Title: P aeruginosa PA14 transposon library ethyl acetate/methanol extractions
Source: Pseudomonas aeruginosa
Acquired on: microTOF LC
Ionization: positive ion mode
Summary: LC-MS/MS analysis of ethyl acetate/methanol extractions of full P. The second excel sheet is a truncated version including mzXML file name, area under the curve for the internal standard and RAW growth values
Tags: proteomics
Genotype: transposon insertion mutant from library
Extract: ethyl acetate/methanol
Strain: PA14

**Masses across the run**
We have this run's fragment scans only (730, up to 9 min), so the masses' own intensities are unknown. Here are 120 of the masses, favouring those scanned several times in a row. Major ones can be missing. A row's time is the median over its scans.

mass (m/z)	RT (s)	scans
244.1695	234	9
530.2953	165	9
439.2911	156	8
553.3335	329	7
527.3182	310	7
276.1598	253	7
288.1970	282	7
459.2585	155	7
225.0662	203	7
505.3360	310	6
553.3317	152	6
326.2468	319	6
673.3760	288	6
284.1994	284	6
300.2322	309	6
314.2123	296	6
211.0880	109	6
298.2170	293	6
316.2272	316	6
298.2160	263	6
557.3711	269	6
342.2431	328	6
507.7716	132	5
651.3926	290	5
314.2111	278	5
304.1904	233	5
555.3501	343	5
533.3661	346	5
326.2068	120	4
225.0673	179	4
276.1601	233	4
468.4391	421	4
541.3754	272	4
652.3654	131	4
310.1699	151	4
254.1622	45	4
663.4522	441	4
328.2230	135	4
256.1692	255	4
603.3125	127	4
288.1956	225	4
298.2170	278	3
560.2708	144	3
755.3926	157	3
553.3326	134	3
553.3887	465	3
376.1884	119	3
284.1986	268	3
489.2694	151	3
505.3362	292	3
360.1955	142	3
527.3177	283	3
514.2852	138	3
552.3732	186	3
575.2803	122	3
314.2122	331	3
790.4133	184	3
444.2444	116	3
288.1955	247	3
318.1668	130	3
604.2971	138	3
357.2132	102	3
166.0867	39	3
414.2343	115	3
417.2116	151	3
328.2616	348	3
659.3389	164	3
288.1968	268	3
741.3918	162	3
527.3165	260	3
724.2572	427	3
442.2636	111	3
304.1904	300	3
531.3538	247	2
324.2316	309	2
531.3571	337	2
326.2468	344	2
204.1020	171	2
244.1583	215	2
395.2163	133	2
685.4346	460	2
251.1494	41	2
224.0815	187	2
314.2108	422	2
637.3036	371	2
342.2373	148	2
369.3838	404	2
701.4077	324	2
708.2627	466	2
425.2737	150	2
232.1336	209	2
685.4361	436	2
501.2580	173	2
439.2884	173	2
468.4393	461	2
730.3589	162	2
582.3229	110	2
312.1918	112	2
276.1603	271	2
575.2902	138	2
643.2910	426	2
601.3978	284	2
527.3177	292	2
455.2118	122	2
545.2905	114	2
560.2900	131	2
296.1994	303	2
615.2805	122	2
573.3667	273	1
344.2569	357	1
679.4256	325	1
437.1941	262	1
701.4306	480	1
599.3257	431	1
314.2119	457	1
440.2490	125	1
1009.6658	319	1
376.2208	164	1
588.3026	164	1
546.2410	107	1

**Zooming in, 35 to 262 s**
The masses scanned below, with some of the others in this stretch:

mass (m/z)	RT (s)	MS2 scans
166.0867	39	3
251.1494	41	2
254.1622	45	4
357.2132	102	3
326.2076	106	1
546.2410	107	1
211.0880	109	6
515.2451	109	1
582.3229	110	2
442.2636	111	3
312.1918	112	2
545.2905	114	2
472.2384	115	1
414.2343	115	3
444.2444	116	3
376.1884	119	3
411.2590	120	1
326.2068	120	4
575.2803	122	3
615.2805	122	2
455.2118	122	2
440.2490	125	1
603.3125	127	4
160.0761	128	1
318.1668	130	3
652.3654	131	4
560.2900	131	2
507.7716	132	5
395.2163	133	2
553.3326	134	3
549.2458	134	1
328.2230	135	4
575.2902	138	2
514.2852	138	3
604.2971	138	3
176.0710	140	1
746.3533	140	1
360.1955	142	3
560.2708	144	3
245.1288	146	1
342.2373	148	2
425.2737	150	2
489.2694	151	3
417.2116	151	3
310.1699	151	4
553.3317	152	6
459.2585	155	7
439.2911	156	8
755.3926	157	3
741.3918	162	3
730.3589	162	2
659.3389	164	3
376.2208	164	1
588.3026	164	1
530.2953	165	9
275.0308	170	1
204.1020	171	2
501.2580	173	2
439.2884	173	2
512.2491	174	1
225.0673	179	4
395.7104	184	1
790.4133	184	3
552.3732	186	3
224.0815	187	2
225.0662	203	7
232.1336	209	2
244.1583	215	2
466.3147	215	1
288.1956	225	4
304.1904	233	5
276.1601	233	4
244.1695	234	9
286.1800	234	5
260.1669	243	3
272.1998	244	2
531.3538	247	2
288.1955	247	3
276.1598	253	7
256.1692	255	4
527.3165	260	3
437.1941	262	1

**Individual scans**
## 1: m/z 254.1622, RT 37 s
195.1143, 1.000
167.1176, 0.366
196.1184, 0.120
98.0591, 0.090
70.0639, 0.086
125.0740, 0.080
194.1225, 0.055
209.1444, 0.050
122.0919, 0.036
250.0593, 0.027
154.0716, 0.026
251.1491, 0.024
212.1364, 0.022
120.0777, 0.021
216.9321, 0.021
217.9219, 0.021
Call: [M+H]+ of C11H19N5O2; a weak lead is Verpacamide A, NC(N)=NCCCC1NC(=O)C2CCCN2C1=O or something close to it. Likely class: Carboxylic acids and derivatives.
Peak assignments:
m/z 70.0639 C4H8N+
m/z 98.0591 C5H8NO+
m/z 167.1176 C9H15N2O+ (loss of C2H5N3O)
m/z 195.1143 C10H15N2O2+ (loss of CH5N3)

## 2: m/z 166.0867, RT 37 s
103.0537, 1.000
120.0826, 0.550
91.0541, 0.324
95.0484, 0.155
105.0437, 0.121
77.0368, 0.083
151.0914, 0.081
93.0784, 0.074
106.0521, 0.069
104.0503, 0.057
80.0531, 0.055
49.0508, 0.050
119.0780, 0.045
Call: [M+H]+ of C9H11NO2; a weak lead is Phenylalanine, NC(Cc1ccccc1)C(=O)O or something close to it.
Peak assignments:
m/z 77.0368 C6H5+ (loss of C3H7NO2)
m/z 91.0541 C7H7+ (loss of C2H5NO2)
m/z 95.0484 C6H7O+ (loss of C3H5NO)
m/z 103.0537 C8H7+ (loss of CH5NO2)
m/z 104.0503 C7H6N+ (loss of C2H6O2)
m/z 120.0826 C8H10N+ (loss of CH2O2)
Chance of each structure for C9H11NO2 [M+H]+:
Phenylalanine, NC(Cc1ccccc1)C(=O)O 0.34
other 0.66

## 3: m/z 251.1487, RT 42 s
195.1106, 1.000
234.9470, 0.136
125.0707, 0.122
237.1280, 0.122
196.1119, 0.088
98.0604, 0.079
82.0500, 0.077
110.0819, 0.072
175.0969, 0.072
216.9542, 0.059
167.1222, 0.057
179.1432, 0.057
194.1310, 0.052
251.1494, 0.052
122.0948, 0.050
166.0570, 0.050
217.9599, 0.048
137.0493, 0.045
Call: Tentative composition C12H19N4O2+. A better scan would help confirm this.
Peak assignments:
m/z 98.0604 C5H8NO+
m/z 122.0948 C8H12N+
m/z 125.0707 C6H9N2O+
m/z 175.0969 C9H11N4+ (loss of C3H8O2)
m/z 195.1106 C10H15N2O2+ (loss of C2H4N2)
m/z 251.1494 C12H19N4O2+ precursor
Chance of each structure for C12H18N4O2 [M+H]+:
Cyclo(histidyl-leucyl), CC(C)CC1NC(=O)C(Cc2cnc[nH]2)NC1=O 0.27
other 0.73

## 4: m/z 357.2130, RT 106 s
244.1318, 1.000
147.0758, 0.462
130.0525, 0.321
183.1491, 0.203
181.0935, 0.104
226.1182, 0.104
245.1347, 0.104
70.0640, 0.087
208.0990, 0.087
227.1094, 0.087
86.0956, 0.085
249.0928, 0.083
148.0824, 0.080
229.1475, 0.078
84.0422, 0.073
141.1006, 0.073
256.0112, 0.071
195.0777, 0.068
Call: [M+H]+ of C16H28N4O5; a weak lead is Ile-Pro-Gln, CCC(C)C(N)C(=O)N1CCCC1C(=O)NC(CCC(N)=O)C(=O)O or something close to it.
Peak assignments:
m/z 70.0640 C4H8N+
m/z 86.0956 C5H12N+
m/z 141.1006 C7H13N2O+
m/z 147.0758 C5H11N2O3+
m/z 181.0935 C4H13N4O4+
m/z 183.1491 C10H19N2O+
m/z 195.0777 C9H11N2O3+
m/z 226.1182 C10H16N3O3+
Chance of each structure for C16H28N4O5 [M+H]+:
Ile-Pro-Gln, CCC(C)C(N)C(=O)N1CCCC1C(=O)NC(CCC(N)=O)C(=O)O 0.38
Leu-Pro-Gln, CC(C)CC(N)C(=O)N1CCCC1C(=O)NC(CCC(N)=O)C(=O)O 0.20
other 0.42

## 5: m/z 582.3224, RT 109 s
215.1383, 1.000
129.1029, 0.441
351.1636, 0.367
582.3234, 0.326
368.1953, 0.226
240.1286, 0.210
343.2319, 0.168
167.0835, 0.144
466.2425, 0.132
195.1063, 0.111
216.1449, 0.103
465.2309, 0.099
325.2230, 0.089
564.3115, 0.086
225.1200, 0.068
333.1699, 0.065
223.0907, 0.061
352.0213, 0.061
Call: C26H44N7O8+; most likely C26H43N7O8 as [M+H]+. No structure assigned. Likely class: Polypeptides. A better scan would help confirm this.
Peak assignments:
m/z 129.1029 C6H13N2O+
m/z 167.0835 C8H11N2O2+
m/z 215.1383 C10H19N2O3+
m/z 216.1449 C8H18N5O2+
m/z 225.1200 C6H17N4O5+
m/z 240.1286 C6H18N5O5+
m/z 368.1953 C16H26N5O5+
m/z 465.2309 C22H33N4O7+
m/z 564.3115 C26H42N7O7+ (loss of H2O)
m/z 582.3234 C26H44N7O8+ precursor
Chance of each structure for C26H43N7O8 [M+H]+:
CC(C)C(NC(=O)C1CCCN1C(=O)C(CCCCN)NC(=O)C(CCC(N)=O)NC(=O)C1CCC(=O)N1)C(=O)O (in silico) 0.14
other 0.86

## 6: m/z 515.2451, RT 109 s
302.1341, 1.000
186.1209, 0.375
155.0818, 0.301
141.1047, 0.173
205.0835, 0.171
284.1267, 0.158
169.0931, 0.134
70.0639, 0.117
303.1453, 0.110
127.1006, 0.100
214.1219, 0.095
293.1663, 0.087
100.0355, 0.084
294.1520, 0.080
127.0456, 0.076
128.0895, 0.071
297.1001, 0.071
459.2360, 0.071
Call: C21H35N6O9+; most likely C21H34N6O9 as [M+H]+. No structure assigned. Likely class: Carboxylic acids and derivatives. A better scan would help confirm this.
Peak assignments:
m/z 70.0639 C4H8N+
m/z 155.0818 C7H11N2O2+
m/z 214.1219 C14H16NO+
m/z 284.1267 C12H18N3O5+
m/z 293.1663 C19H21N2O+
m/z 297.1001 C14H17O7+
Chance of each structure for C21H34N6O9 [M+H]+:
CC(C)C(NC(=O)C(N)CC(N)=O)C(=O)N1CCCC1C(=O)NCC(=O)NC(CCC(=O)O)C(=O)O (in silico) 0.17
other 0.83

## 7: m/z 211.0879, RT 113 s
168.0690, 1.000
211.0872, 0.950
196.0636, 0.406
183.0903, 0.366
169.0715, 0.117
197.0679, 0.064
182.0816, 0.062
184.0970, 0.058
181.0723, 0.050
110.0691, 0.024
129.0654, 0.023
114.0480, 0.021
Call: Likely Pyocyanin, C[n+]1c2ccccc2nc2c([O-])cccc21 (C13H10N2O, [M+H]+). Likely class: Diazanaphthalenes.
Peak assignments:
m/z 183.0903 C12H11N2+ (loss of CO)
m/z 211.0872 C13H11N2O+ precursor
Chance of each structure for C13H10N2O [M+H]+:
Pyocyanin, C[n+]1c2ccccc2nc2c([O-])cccc21 0.90
other 0.10

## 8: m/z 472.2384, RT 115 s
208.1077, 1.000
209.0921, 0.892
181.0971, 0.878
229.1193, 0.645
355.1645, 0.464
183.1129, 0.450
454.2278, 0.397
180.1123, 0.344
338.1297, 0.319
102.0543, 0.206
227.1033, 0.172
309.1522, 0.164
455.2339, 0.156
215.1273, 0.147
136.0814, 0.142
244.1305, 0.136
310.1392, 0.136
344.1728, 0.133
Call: C20H34N5O8+; most likely C20H33N5O8 as [M+H]+. No structure assigned. A better scan would help confirm this.
Peak assignments:
m/z 102.0543 C4H8NO2+
m/z 180.1123 C9H14N3O+
m/z 181.0971 C9H13N2O2+
m/z 183.1129 C9H15N2O2+
m/z 208.1077 C10H14N3O2+
m/z 209.0921 C10H13N2O3+
m/z 227.1033 C10H15N2O4+
m/z 229.1193 C10H17N2O4+
m/z 338.1297 C10H20N5O8+
m/z 454.2278 C20H32N5O7+ (loss of H2O)

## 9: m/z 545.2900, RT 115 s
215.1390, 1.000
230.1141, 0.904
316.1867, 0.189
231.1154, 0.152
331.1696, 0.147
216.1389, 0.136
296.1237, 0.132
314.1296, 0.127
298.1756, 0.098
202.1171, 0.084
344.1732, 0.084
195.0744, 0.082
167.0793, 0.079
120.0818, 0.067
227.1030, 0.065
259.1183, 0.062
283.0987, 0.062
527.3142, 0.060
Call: C23H41N6O9+; most likely C23H40N6O9 as [M+H]+. No structure assigned. A better scan would help confirm this.
Peak assignments:
m/z 120.0818 C8H10N+
m/z 215.1390 C10H19N2O3+
m/z 216.1389 C14H18NO+
m/z 230.1141 C9H16N3O4+
m/z 296.1237 C13H18N3O5+
m/z 314.1296 C8H20N5O8+
m/z 316.1867 C14H26N3O5+
m/z 344.1732 C16H26NO7+
Chance of each structure for C23H40N6O9 [M+H]+:
CC(C)C(NC(=O)C1CCCN1C(=O)C(NC(=O)C(CCC(N)=O)NC(=O)C(N)C(C)O)C(C)O)C(=O)O (in silico) 0.14
other 0.86

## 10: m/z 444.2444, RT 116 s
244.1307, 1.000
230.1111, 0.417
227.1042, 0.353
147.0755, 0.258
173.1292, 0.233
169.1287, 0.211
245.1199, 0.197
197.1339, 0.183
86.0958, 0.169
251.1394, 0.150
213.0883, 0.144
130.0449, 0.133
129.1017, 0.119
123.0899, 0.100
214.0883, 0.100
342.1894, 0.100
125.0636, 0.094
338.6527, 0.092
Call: C19H34N5O7+; most likely C19H33N5O7 as [M+H]+. No structure assigned. A better scan would help confirm this.
Peak assignments:
m/z 86.0958 C5H12N+
m/z 123.0899 C7H11N2+
m/z 129.1017 C6H13N2O+
m/z 147.0755 C5H11N2O3+
m/z 173.1292 C8H17N2O2+
m/z 197.1339 C15H17+
m/z 213.0883 C9H13N2O4+
m/z 214.0883 C13H12NO2+
m/z 251.1394 C13H19N2O3+

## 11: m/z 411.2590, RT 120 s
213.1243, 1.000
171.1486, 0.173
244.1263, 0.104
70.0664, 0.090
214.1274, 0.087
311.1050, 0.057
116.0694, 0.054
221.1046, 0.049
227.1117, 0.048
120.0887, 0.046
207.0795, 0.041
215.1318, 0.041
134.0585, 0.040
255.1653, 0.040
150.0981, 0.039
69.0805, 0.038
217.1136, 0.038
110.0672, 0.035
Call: [M+H]+ of C20H34N4O5; a weak lead is CC(C)C(N)C(=O)NC(C(=O)N1CCCC1C(=O)N1CCCC1C(=O)O)C(C)C or something close to it.
Peak assignments:
m/z 70.0664 C4H8N+
m/z 116.0694 C5H10NO2+
m/z 171.1486 C9H19N2O+
m/z 207.0795 C15H11O+
m/z 213.1243 C10H17N2O3+
m/z 221.1046 C10H13N4O2+
m/z 227.1117 C9H15N4O3+
m/z 244.1263 C10H18N3O4+
m/z 255.1653 C8H23N4O5+

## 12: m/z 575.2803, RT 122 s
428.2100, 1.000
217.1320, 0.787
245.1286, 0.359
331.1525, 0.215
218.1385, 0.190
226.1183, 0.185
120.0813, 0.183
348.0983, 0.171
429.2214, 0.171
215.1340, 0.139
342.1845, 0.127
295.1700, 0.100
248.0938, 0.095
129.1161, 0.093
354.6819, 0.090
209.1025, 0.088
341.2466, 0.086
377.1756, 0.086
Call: [M+H]+ of C27H38N6O8; probably NC(=O)CCC(NC(=O)C1CCCN1C(=O)C1CCCN1C(=O)C(N)Cc1ccccc1)C(=O)NC(CO)C(=O)O or a near isomer. Likely class: Polypeptides. A better scan would help confirm this.
Peak assignments:
m/z 120.0813 C8H10N+
m/z 226.1183 C10H16N3O3+
m/z 245.1286 C14H17N2O2+

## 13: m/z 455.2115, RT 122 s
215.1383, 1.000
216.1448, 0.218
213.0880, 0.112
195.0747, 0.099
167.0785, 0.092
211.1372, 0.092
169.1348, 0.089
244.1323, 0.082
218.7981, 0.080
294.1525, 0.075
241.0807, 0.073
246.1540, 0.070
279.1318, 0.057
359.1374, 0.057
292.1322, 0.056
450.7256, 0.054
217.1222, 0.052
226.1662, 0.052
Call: C20H31N4O8+; most likely C20H30N4O8 as [M+H]+. No structure assigned. A better scan would help confirm this.
Peak assignments:
m/z 169.1348 C9H17N2O+
m/z 195.0747 C9H11N2O3+
m/z 213.0880 C9H13N2O4+
m/z 215.1383 C10H19N2O3+
m/z 217.1222 C14H17O2+
m/z 244.1323 C15H18NO2+
m/z 294.1525 C12H24NO7+
m/z 359.1374 C17H19N4O5+
Chance of each structure for C20H30N4O8 [M+H]+:
CC(C)C(NC(=O)C1CCCN1C(=O)C(CCC(=O)O)NC(=O)C1CCC(=O)N1)C(=O)O (in silico) 0.13
other 0.87

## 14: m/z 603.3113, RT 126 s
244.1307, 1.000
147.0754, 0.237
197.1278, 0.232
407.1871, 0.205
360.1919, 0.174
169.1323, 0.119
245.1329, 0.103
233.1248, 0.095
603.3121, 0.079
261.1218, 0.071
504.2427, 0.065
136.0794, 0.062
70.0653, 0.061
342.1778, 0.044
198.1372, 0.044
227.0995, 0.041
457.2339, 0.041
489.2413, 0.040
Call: Tentative composition C29H43N6O8+. A better scan would help confirm this.
Peak assignments:
m/z 70.0653 C4H8N+
m/z 147.0754 C5H11N2O3+
m/z 197.1278 C10H17N2O2+
m/z 227.0995 C5H15N4O6+
m/z 233.1248 C8H17N4O4+
m/z 489.2413 C23H33N6O6+
m/z 504.2427 C24H34N5O7+ (loss of C5H9NO)
m/z 603.3121 C29H43N6O8+ precursor
Chance of each structure for C29H42N6O8 [M+H]+:
CC(C)C(N)C(=O)N1CCCC1C(=O)NC(Cc1ccc(O)cc1)C(=O)N1CCCC1C(=O)NC(CCC(N)=O)C(=O)O 0.24
CC(C)C(NC(=O)C1CCCN1)C(=O)NC(Cc1ccc(O)cc1)C(=O)NC(CCC(N)=O)C(=O)N1CCCC1C(=O)O (in silico) 0.03
other 0.73

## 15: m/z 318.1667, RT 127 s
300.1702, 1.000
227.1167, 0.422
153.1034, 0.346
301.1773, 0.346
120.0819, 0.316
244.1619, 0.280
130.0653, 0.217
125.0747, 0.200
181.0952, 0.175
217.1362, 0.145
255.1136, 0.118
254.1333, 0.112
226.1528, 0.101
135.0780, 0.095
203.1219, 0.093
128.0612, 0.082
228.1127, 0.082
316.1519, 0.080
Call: Tentative composition C13H24N3O6+. This spectrum alone may not be enough to confirm it.

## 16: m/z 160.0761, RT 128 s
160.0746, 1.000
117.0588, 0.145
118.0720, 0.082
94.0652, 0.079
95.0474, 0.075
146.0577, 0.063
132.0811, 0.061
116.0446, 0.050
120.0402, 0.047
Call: C10H10NO+; most likely C10H9NO as [M+H]+. No structure assigned.
Peak assignments:
m/z 94.0652 C6H8N+ (loss of C4H2O)
m/z 95.0474 C6H7O+ (loss of C4H3N)
m/z 132.0811 C9H10N+ (loss of CO)
m/z 160.0746 C10H10NO+ precursor
Chance of each structure for C10H9NO [M+H]+:
1-methyl-2-quinolinone, Cn1c(=O)ccc2ccccc21 0.44
Echinopsine, Cn1ccc(=O)c2ccccc21 0.08
2-ethenoxyisoindole, C=COn1cc2ccccc2c1 0.05
other 0.43

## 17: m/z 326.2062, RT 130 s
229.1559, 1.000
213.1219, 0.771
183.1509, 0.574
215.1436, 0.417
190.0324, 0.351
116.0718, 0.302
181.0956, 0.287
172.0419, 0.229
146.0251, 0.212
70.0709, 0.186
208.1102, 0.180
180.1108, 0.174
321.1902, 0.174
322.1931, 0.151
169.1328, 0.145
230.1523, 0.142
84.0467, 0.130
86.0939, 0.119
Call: Tentative composition C16H28N3O4+. A better scan would help confirm this.
Peak assignments:
m/z 116.0718 C5H10NO2+
m/z 169.1328 C9H17N2O+
m/z 181.0956 C9H13N2O2+
m/z 183.1509 C10H19N2O+
m/z 213.1219 C10H17N2O3+
m/z 215.1436 C15H19O+
m/z 229.1559 C11H21N2O3+ (loss of C5H7NO)
Chance of each structure for C16H27N3O4 [M+H]+:
Ile-Pro-Pro, CCC(C)C(N)C(=O)N1CCCC1C(=O)N1CCCC1C(=O)O 0.19
Leu-Pro-Pro, CC(C)CC(N)C(=O)N1CCCC1C(=O)N1CCCC1C(=O)O 0.16
Pro-Ile-Pro, CCC(C)C(NC(=O)C1CCCN1)C(=O)N1CCCC1C(=O)O 0.05
Pro-Leu-Pro, CC(C)CC(NC(=O)C1CCCN1)C(=O)N1CCCC1C(=O)O 0.04
other 0.56

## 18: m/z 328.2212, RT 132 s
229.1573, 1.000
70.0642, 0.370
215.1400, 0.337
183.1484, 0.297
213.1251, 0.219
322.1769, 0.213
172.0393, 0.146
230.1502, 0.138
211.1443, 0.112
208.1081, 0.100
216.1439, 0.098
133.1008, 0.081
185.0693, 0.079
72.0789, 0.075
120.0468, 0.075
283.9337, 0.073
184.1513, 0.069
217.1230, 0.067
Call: Tentative composition C16H30N3O4+.
Peak assignments:
m/z 70.0642 C4H8N+
m/z 72.0789 C4H10N+
m/z 133.1008 C10H13+
m/z 172.0393 C10H6NO2+
m/z 183.1484 C10H19N2O+
m/z 211.1443 C11H19N2O2+
m/z 215.1400 C10H19N2O3+
m/z 217.1230 C14H17O2+
m/z 230.1502 C10H20N3O3+ (loss of C6H10O)
Chance of each structure for C16H29N3O4 [M+H]+:
CCC(C)C(NC(=O)C1CCCN1C(=O)C(N)C(C)C)C(=O)O 0.17
Diprotin B, CC(C)CC(NC(=O)C1CCCN1C(=O)C(N)C(C)C)C(=O)O 0.15
Ile-Pro-Val, CCC(C)C(N)C(=O)N1CCCC1C(=O)NC(C(=O)O)C(C)C 0.11
other 0.57

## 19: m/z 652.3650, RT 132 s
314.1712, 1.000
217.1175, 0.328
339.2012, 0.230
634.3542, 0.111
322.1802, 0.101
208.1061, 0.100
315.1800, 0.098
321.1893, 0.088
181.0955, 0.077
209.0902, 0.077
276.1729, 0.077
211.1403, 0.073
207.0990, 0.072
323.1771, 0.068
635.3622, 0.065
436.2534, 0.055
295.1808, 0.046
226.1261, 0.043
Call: C30H50N7O9+; most likely C30H49N7O9 as [M+H]+. No structure assigned. Likely class: Polypeptides.
Peak assignments:
m/z 211.1403 C6H19N4O4+
m/z 295.1808 C19H23N2O+
m/z 634.3542 C30H48N7O8+ (loss of H2O)
Chance of each structure for C30H49N7O9 [M+H]+:
CC(C)CC(NC(=O)C1CCCN1C(=O)C(N)CCC(N)=O)C(=O)N1CCCC1C(=O)N1CCCC1C(=O)NC(C(=O)O)C(C)O (in silico) 0.13
other 0.87

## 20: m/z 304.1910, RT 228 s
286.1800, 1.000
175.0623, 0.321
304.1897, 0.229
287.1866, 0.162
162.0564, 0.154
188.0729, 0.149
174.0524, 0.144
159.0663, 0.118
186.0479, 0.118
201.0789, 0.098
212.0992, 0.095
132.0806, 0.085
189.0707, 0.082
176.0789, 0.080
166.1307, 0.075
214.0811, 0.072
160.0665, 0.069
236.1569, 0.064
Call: Tentative composition C18H26NO3+.
Peak assignments:
m/z 132.0806 C9H10N+
m/z 162.0564 C9H8NO2+
m/z 286.1800 C18H24NO2+ (loss of H2O)
m/z 304.1897 C18H26NO3+ precursor

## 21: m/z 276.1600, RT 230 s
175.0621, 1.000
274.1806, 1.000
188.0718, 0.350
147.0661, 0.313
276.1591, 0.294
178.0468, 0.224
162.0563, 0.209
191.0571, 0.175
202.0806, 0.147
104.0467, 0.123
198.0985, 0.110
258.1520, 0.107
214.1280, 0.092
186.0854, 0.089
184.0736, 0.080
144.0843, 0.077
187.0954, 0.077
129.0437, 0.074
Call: C16H22NO3+; most likely C16H21NO3 as [M+H]+. No structure assigned.
Peak assignments:
m/z 162.0563 C9H8NO2+
m/z 188.0718 C11H10NO2+ (loss of C5H12O)
m/z 276.1591 C16H22NO3+ precursor
Chance of each structure for C16H21NO3 [M+H]+:
3-hydroxy-2-(7-hydroxyheptyl)-1H-quinolin-4-one, OCCCCCCCc1nc2ccccc2c(O)c1O (in silico) 0.11
3-hydroxy-2-(1-hydroxyheptyl)-1H-quinolin-4-one, CCCCCCC(O)c1[nH]c2ccccc2c(=O)c1O 0.07
2-heptyl-3,8-dihydroxy-1H-quinolin-4-one, CCCCCCCc1nc2c(O)cccc2c(O)c1O (in silico) 0.03
other 0.79

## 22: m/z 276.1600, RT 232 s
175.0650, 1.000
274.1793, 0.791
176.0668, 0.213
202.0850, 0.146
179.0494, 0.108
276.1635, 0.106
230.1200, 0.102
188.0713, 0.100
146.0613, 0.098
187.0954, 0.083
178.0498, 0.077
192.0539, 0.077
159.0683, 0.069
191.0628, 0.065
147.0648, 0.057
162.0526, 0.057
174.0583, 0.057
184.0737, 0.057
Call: C16H22NO3+; most likely C16H21NO3 as [M+H]+. No structure assigned. Much of the strong signal is not assigned to this ion.

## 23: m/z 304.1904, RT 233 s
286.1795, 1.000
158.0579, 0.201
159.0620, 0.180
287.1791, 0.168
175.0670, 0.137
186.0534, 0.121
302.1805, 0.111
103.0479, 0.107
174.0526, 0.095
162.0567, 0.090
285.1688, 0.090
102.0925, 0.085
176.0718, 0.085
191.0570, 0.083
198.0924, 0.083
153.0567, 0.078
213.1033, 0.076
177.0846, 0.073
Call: Tentative composition C18H26NO3+.

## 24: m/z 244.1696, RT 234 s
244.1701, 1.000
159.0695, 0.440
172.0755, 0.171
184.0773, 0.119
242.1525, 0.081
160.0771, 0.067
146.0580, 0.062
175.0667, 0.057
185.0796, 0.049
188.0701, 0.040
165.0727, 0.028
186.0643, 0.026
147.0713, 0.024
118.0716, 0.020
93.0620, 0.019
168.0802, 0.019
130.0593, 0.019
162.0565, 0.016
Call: Likely HHQ, CCCCCCCc1cc(=O)c2ccccc2[nH]1 (C16H21NO, [M+H]+). Likely class: Quinolines and derivatives.
Peak assignments:
m/z 160.0771 C10H10NO+ from *Cc1cc(=O)c2ccccc2[nH]1
m/z 172.0755 C11H10NO+ from *CCc1cc(=O)c2ccccc2[nH]1
m/z 244.1701 C16H22NO+ precursor
Chance of each structure for C16H21NO [M+H]+:
HHQ, CCCCCCCc1cc(=O)c2ccccc2[nH]1 0.83
other 0.17

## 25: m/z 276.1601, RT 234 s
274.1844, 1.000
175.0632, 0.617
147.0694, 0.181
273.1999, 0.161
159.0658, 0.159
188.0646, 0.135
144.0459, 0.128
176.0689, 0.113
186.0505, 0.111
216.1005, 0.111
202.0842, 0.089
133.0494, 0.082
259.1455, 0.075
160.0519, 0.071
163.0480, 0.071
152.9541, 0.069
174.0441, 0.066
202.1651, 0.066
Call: C16H22NO3+; most likely C16H21NO3 as [M+H]+. No structure assigned. Much of the strong signal is not assigned to this ion.

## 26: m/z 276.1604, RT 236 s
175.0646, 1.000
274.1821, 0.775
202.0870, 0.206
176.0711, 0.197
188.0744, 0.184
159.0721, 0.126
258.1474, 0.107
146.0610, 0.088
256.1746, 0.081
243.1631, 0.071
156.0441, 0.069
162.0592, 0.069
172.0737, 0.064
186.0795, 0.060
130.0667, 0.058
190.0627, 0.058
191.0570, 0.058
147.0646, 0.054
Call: C16H22NO3+; most likely C16H21NO3 as [M+H]+. No structure assigned.
Peak assignments:
m/z 130.0667 C9H8N+
m/z 146.0610 C9H8NO+
m/z 172.0737 C11H10NO+
m/z 176.0711 C10H10NO2+
m/z 202.0870 C12H12NO2+ (loss of C4H10O)
m/z 258.1474 C16H20NO2+ (loss of H2O)
Chance of each structure for C16H21NO3 [M+H]+:
3-hydroxy-2-(7-hydroxyheptyl)-1H-quinolin-4-one, OCCCCCCCc1nc2ccccc2c(O)c1O (in silico) 0.11
other 0.89

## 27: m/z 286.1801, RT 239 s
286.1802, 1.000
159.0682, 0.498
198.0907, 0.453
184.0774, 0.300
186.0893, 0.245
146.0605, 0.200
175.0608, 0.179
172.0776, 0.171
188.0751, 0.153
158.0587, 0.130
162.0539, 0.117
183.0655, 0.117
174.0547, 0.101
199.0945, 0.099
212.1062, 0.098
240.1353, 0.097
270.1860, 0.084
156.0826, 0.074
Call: [M+H]+ of C18H23NO2; best candidate, uncertain: 1-hydroxy-2-(non-1-en-1-yl)quinolin-4-one, CCCCCCCC=Cc1cc(=O)c2ccccc2n1O. Likely class: Quinolines and derivatives.
Peak assignments:
m/z 146.0605 C9H8NO+
m/z 156.0826 C11H10N+
m/z 158.0587 C10H8NO+
m/z 162.0539 C9H8NO2+
m/z 172.0776 C11H10NO+
m/z 174.0547 C10H8NO2+
m/z 184.0774 C12H10NO+
m/z 186.0893 C12H12NO+
m/z 198.0907 C13H12NO+ (loss of C5H12O)
m/z 212.1062 C14H14NO+ (loss of C4H10O)
m/z 286.1802 C18H24NO2+ precursor
Chance of each structure for C18H23NO2 [M+H]+:
1-hydroxy-2-(non-1-en-1-yl)quinolin-4-one, CCCCCCCC=Cc1cc(=O)c2ccccc2n1O 0.55
CCCCCC=CCc1c(C)c(O)c2ccccc2[n+]1[O-] 0.17
other 0.28

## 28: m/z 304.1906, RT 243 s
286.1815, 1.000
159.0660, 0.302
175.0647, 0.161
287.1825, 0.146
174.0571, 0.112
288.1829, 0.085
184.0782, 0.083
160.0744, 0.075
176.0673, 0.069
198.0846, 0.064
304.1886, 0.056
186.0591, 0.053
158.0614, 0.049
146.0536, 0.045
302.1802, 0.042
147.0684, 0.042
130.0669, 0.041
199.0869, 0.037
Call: Tentative composition C18H26NO3+.
Peak assignments:
m/z 130.0669 C9H8N+
m/z 158.0614 C10H8NO+
m/z 160.0744 C10H10NO+
m/z 286.1815 C18H24NO2+ (loss of H2O)
m/z 304.1886 C18H26NO3+ precursor

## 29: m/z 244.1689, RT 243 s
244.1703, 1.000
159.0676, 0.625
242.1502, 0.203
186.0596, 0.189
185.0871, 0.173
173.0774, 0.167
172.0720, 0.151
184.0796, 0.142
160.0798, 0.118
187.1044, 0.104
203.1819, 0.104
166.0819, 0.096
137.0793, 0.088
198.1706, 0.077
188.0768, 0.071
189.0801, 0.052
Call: Tentative composition C16H22NO+. A better scan would help confirm this.

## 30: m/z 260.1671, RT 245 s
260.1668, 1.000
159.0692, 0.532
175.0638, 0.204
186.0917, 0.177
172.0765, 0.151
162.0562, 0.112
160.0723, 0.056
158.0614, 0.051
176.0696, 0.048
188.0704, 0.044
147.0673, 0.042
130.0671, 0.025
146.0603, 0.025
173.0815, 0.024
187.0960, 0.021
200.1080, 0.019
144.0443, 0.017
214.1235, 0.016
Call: Likely calcium adduct ion: CaC15H26N+.

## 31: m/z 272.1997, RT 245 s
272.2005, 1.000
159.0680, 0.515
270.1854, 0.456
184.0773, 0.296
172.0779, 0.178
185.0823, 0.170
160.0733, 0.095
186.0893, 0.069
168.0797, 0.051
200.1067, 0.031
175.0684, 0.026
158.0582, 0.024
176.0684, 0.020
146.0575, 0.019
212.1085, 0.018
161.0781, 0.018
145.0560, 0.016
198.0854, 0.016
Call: [M+H]+ of C18H25NO; best candidate, uncertain: 2-Nonylquinolin-4(1h)-One, CCCCCCCCCc1cc(=O)c2ccccc2[nH]1.

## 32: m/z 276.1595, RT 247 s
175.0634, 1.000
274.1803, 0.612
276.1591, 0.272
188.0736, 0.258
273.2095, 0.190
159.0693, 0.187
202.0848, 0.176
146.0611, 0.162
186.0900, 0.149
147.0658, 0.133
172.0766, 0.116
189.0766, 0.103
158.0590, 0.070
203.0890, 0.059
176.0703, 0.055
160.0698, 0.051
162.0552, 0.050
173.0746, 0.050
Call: C16H22NO3+; most likely C16H21NO3 as [M+H]+. No structure assigned. Likely class: Quinolines and derivatives.
Peak assignments:
m/z 146.0611 C9H8NO+
m/z 158.0590 C10H8NO+
m/z 162.0552 C9H8NO2+
m/z 172.0766 C11H10NO+
m/z 176.0703 C10H10NO2+
m/z 186.0900 C12H12NO+ (loss of C4H10O2)
m/z 202.0848 C12H12NO2+ (loss of C4H10O)
m/z 276.1591 C16H22NO3+ precursor
Chance of each structure:
2-heptyl-1,3-dihydroxyquinolin-4-one, CCCCCCCc1c(O)c(=O)c2ccccc2n1O as [M+H]+ 0.14
1-hydroxy-2-(7-hydroxyheptyl)quinolin-1-ium-4-ol, OCCCCCCCc1cc(O)c2ccccc2[n+]1O as [M+H]+ 0.11
3-hydroxy-2-(7-hydroxyheptyl)-1H-quinolin-4-one, OCCCCCCCc1nc2ccccc2c(O)c1O as [M+H]+ (in silico) 0.11
other 0.64

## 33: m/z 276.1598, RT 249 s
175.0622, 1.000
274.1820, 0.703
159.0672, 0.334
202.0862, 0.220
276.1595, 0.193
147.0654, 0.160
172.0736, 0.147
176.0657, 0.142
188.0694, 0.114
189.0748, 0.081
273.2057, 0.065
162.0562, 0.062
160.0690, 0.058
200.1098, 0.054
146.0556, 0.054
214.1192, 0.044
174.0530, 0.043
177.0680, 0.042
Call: C16H22NO3+; most likely C16H21NO3 as [M+H]+. No structure assigned. Likely class: Quinolines and derivatives.
Peak assignments:
m/z 162.0562 C9H8NO2+
m/z 172.0736 C11H10NO+
m/z 174.0530 C10H8NO2+
m/z 188.0694 C11H10NO2+ (loss of C5H12O)
m/z 202.0862 C12H12NO2+ (loss of C4H10O)
m/z 276.1595 C16H22NO3+ precursor
Chance of each structure:
2-heptyl-1,3-dihydroxyquinolin-4-one, CCCCCCCc1c(O)c(=O)c2ccccc2n1O as [M+H]+ 0.14
1-hydroxy-2-(7-hydroxyheptyl)quinolin-1-ium-4-ol, OCCCCCCCc1cc(O)c2ccccc2[n+]1O as [M+H]+ 0.11
3-hydroxy-2-(7-hydroxyheptyl)-1H-quinolin-4-one, OCCCCCCCc1nc2ccccc2c(O)c1O as [M+H]+ (in silico) 0.11
other 0.64

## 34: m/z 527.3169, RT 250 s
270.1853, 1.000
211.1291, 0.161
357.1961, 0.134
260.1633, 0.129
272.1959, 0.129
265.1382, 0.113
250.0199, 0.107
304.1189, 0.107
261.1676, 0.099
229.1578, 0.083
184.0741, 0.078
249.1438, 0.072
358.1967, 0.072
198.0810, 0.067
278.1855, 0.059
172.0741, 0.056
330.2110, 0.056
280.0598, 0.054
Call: [M+Na]+ of C26H48O9; a weak lead is Rha-C10-C10, CCCCCCCC(CC(=O)O)OC(=O)CC(CCCCCCC)OC1OC(C)C(O)C(O)C1O or something close to it. A better scan would help confirm this.
Peak assignments:
m/z 211.1291 C10H20NaO3+
m/z 249.1438 C13H22NaO3+
m/z 261.1676 C13H25O5+
m/z 265.1382 C13H22NaO4+

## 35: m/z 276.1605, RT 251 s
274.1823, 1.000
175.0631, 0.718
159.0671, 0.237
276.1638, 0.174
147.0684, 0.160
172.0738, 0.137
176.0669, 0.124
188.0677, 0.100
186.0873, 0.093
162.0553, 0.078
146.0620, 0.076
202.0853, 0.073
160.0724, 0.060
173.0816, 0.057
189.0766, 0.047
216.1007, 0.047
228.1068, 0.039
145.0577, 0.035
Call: C16H22NO3+; most likely C16H21NO3 as [M+H]+. No structure assigned. Likely class: Quinolines and derivatives. A better scan would help confirm this.
Peak assignments:
m/z 162.0553 C9H8NO2+
m/z 172.0738 C11H10NO+
m/z 202.0853 C12H12NO2+ (loss of C4H10O)
m/z 216.1007 C13H14NO2+ (loss of C3H8O)
Chance of each structure:
2-heptyl-1,3-dihydroxyquinolin-4-one, CCCCCCCc1c(O)c(=O)c2ccccc2n1O as [M+H]+ 0.13
1-hydroxy-2-(7-hydroxyheptyl)quinolin-1-ium-4-ol, OCCCCCCCc1cc(O)c2ccccc2[n+]1O as [M+H]+ 0.10
3-hydroxy-2-(7-hydroxyheptyl)-1H-quinolin-4-one, OCCCCCCCc1nc2ccccc2c(O)c1O as [M+H]+ (in silico) 0.09
other 0.68

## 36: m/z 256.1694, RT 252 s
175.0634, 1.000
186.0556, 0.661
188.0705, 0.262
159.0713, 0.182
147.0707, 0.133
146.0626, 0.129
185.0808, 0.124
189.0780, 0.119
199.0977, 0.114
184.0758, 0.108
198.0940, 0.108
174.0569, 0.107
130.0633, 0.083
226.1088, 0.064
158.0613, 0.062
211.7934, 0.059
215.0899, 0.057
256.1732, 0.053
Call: Tentative composition C17H22NO+. May be an in-source fragment. Much of the strong signal is not assigned to this ion.

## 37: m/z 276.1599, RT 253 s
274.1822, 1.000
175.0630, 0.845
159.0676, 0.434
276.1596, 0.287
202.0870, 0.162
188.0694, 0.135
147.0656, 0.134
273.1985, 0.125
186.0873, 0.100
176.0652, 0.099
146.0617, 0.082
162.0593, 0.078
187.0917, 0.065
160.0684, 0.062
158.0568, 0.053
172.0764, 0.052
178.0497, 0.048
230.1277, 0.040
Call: C16H22NO3+; most likely C16H21NO3 as [M+H]+. No structure assigned. Likely class: Quinolines and derivatives.
Peak assignments:
m/z 146.0617 C9H8NO+
m/z 172.0764 C11H10NO+
m/z 178.0497 C9H8NO3+ (loss of C7H14)
m/z 188.0694 C11H10NO2+ (loss of C5H12O)
m/z 202.0870 C12H12NO2+ (loss of C4H10O)
m/z 276.1596 C16H22NO3+ precursor
Chance of each structure:
2-heptyl-1,3-dihydroxyquinolin-4-one, CCCCCCCc1c(O)c(=O)c2ccccc2n1O as [M+H]+ 0.14
1-hydroxy-2-(7-hydroxyheptyl)quinolin-1-ium-4-ol, OCCCCCCCc1cc(O)c2ccccc2[n+]1O as [M+H]+ 0.11
3-hydroxy-2-(7-hydroxyheptyl)-1H-quinolin-4-one, OCCCCCCCc1nc2ccccc2c(O)c1O as [M+H]+ (in silico) 0.11
other 0.64

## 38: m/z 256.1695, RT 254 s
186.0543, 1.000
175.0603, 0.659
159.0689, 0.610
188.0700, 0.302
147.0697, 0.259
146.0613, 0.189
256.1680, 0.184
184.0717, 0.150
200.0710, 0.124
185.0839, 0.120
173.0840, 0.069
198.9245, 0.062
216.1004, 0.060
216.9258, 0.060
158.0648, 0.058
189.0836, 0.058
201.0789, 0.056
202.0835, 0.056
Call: Likely calcium adduct ion: CaC13H28O2+. May be an in-source fragment.

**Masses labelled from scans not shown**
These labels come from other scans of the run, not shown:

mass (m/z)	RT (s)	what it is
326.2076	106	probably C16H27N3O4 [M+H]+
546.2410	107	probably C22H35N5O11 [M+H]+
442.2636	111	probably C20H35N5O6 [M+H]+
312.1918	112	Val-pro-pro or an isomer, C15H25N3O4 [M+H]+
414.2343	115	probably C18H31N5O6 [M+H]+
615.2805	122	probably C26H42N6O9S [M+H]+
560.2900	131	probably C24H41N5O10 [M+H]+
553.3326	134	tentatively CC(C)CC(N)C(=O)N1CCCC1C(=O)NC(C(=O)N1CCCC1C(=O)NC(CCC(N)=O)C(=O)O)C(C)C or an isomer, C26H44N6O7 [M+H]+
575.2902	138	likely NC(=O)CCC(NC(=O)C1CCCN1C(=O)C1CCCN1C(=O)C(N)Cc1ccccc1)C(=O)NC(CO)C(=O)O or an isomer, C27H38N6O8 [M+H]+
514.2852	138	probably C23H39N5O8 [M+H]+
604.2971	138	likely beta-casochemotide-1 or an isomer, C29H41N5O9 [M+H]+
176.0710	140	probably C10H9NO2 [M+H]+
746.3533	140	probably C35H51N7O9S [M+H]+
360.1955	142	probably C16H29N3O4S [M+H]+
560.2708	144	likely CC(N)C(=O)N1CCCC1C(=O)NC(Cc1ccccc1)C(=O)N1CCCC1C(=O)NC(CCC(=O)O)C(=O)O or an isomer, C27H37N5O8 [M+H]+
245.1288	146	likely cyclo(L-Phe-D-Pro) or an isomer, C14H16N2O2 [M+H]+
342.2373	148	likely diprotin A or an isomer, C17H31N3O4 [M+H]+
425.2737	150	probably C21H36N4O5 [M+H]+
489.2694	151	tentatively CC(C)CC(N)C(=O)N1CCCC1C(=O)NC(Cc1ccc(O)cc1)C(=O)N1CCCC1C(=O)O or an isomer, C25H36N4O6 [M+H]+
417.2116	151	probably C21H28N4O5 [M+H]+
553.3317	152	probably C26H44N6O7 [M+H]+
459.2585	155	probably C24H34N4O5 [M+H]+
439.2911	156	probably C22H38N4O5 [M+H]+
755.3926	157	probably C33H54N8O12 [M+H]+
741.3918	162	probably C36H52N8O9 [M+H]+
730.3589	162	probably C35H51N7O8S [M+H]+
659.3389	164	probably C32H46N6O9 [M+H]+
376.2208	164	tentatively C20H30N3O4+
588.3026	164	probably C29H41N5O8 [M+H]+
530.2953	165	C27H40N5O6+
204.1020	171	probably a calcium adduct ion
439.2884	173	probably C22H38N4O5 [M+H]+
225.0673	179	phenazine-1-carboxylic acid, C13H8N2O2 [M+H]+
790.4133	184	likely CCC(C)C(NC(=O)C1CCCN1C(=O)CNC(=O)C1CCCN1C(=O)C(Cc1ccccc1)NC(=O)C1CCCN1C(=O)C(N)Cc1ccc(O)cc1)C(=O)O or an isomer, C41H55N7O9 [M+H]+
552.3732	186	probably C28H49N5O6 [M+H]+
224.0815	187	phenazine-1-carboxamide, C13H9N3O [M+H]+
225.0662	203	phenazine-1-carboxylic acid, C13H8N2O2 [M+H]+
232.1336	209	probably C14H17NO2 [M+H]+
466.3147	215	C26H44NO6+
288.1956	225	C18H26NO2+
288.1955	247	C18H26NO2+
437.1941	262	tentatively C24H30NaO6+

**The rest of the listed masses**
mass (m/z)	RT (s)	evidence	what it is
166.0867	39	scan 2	tentatively Phenylalanine or an isomer, C9H11NO2 [M+H]+
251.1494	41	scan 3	tentatively C12H19N4O2+
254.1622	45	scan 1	tentatively Verpacamide A or an isomer, C11H19N5O2 [M+H]+
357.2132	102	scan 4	tentatively Ile-Pro-Gln or an isomer, C16H28N4O5 [M+H]+
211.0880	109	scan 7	likely Pyocyanin, C13H10N2O [M+H]+
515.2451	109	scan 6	probably C21H34N6O9 [M+H]+
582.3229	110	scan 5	probably C26H43N7O8 [M+H]+
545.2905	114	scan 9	probably C23H40N6O9 [M+H]+
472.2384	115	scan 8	probably C20H33N5O8 [M+H]+
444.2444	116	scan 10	probably C19H33N5O7 [M+H]+
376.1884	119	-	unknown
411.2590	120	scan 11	tentatively CC(C)C(N)C(=O)NC(C(=O)N1CCCC1C(=O)N1CCCC1C(=O)O)C(C)C or an isomer, C20H34N4O5 [M+H]+
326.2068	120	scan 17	tentatively C16H28N3O4+
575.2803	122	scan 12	likely NC(=O)CCC(NC(=O)C1CCCN1C(=O)C1CCCN1C(=O)C(N)Cc1ccccc1)C(=O)NC(CO)C(=O)O or an isomer, C27H38N6O8 [M+H]+
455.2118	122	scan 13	probably C20H30N4O8 [M+H]+
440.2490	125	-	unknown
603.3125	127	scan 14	tentatively C29H43N6O8+
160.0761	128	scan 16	probably C10H9NO [M+H]+
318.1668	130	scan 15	tentatively C13H24N3O6+
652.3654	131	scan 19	probably C30H49N7O9 [M+H]+
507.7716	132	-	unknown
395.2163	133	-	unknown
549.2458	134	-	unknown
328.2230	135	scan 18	tentatively C16H30N3O4+
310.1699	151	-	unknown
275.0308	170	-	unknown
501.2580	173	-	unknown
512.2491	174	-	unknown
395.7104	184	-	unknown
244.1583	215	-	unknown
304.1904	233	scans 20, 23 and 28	tentatively C18H26NO3+
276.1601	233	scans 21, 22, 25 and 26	probably C16H21NO3 [M+H]+
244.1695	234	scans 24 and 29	likely HHQ, C16H21NO [M+H]+
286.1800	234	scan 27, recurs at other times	tentatively 1-hydroxy-2-(non-1-en-1-yl)quinolin-4-one, C18H23NO2 [M+H]+ (perhaps background, or a peak's tail)
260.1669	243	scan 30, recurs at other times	probably a calcium adduct ion (perhaps background, or a peak's tail)
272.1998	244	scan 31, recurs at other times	tentatively 2-Nonylquinolin-4(1h)-One, C18H25NO [M+H]+ (perhaps background, or a peak's tail)
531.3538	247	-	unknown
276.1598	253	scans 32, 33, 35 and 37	probably C16H21NO3 [M+H]+
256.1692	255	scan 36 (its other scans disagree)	tentatively C17H22NO+ (the spectrum may be mixed)
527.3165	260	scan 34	tentatively Rha-C10-C10 or an isomer, C26H48O9 [M+Na]+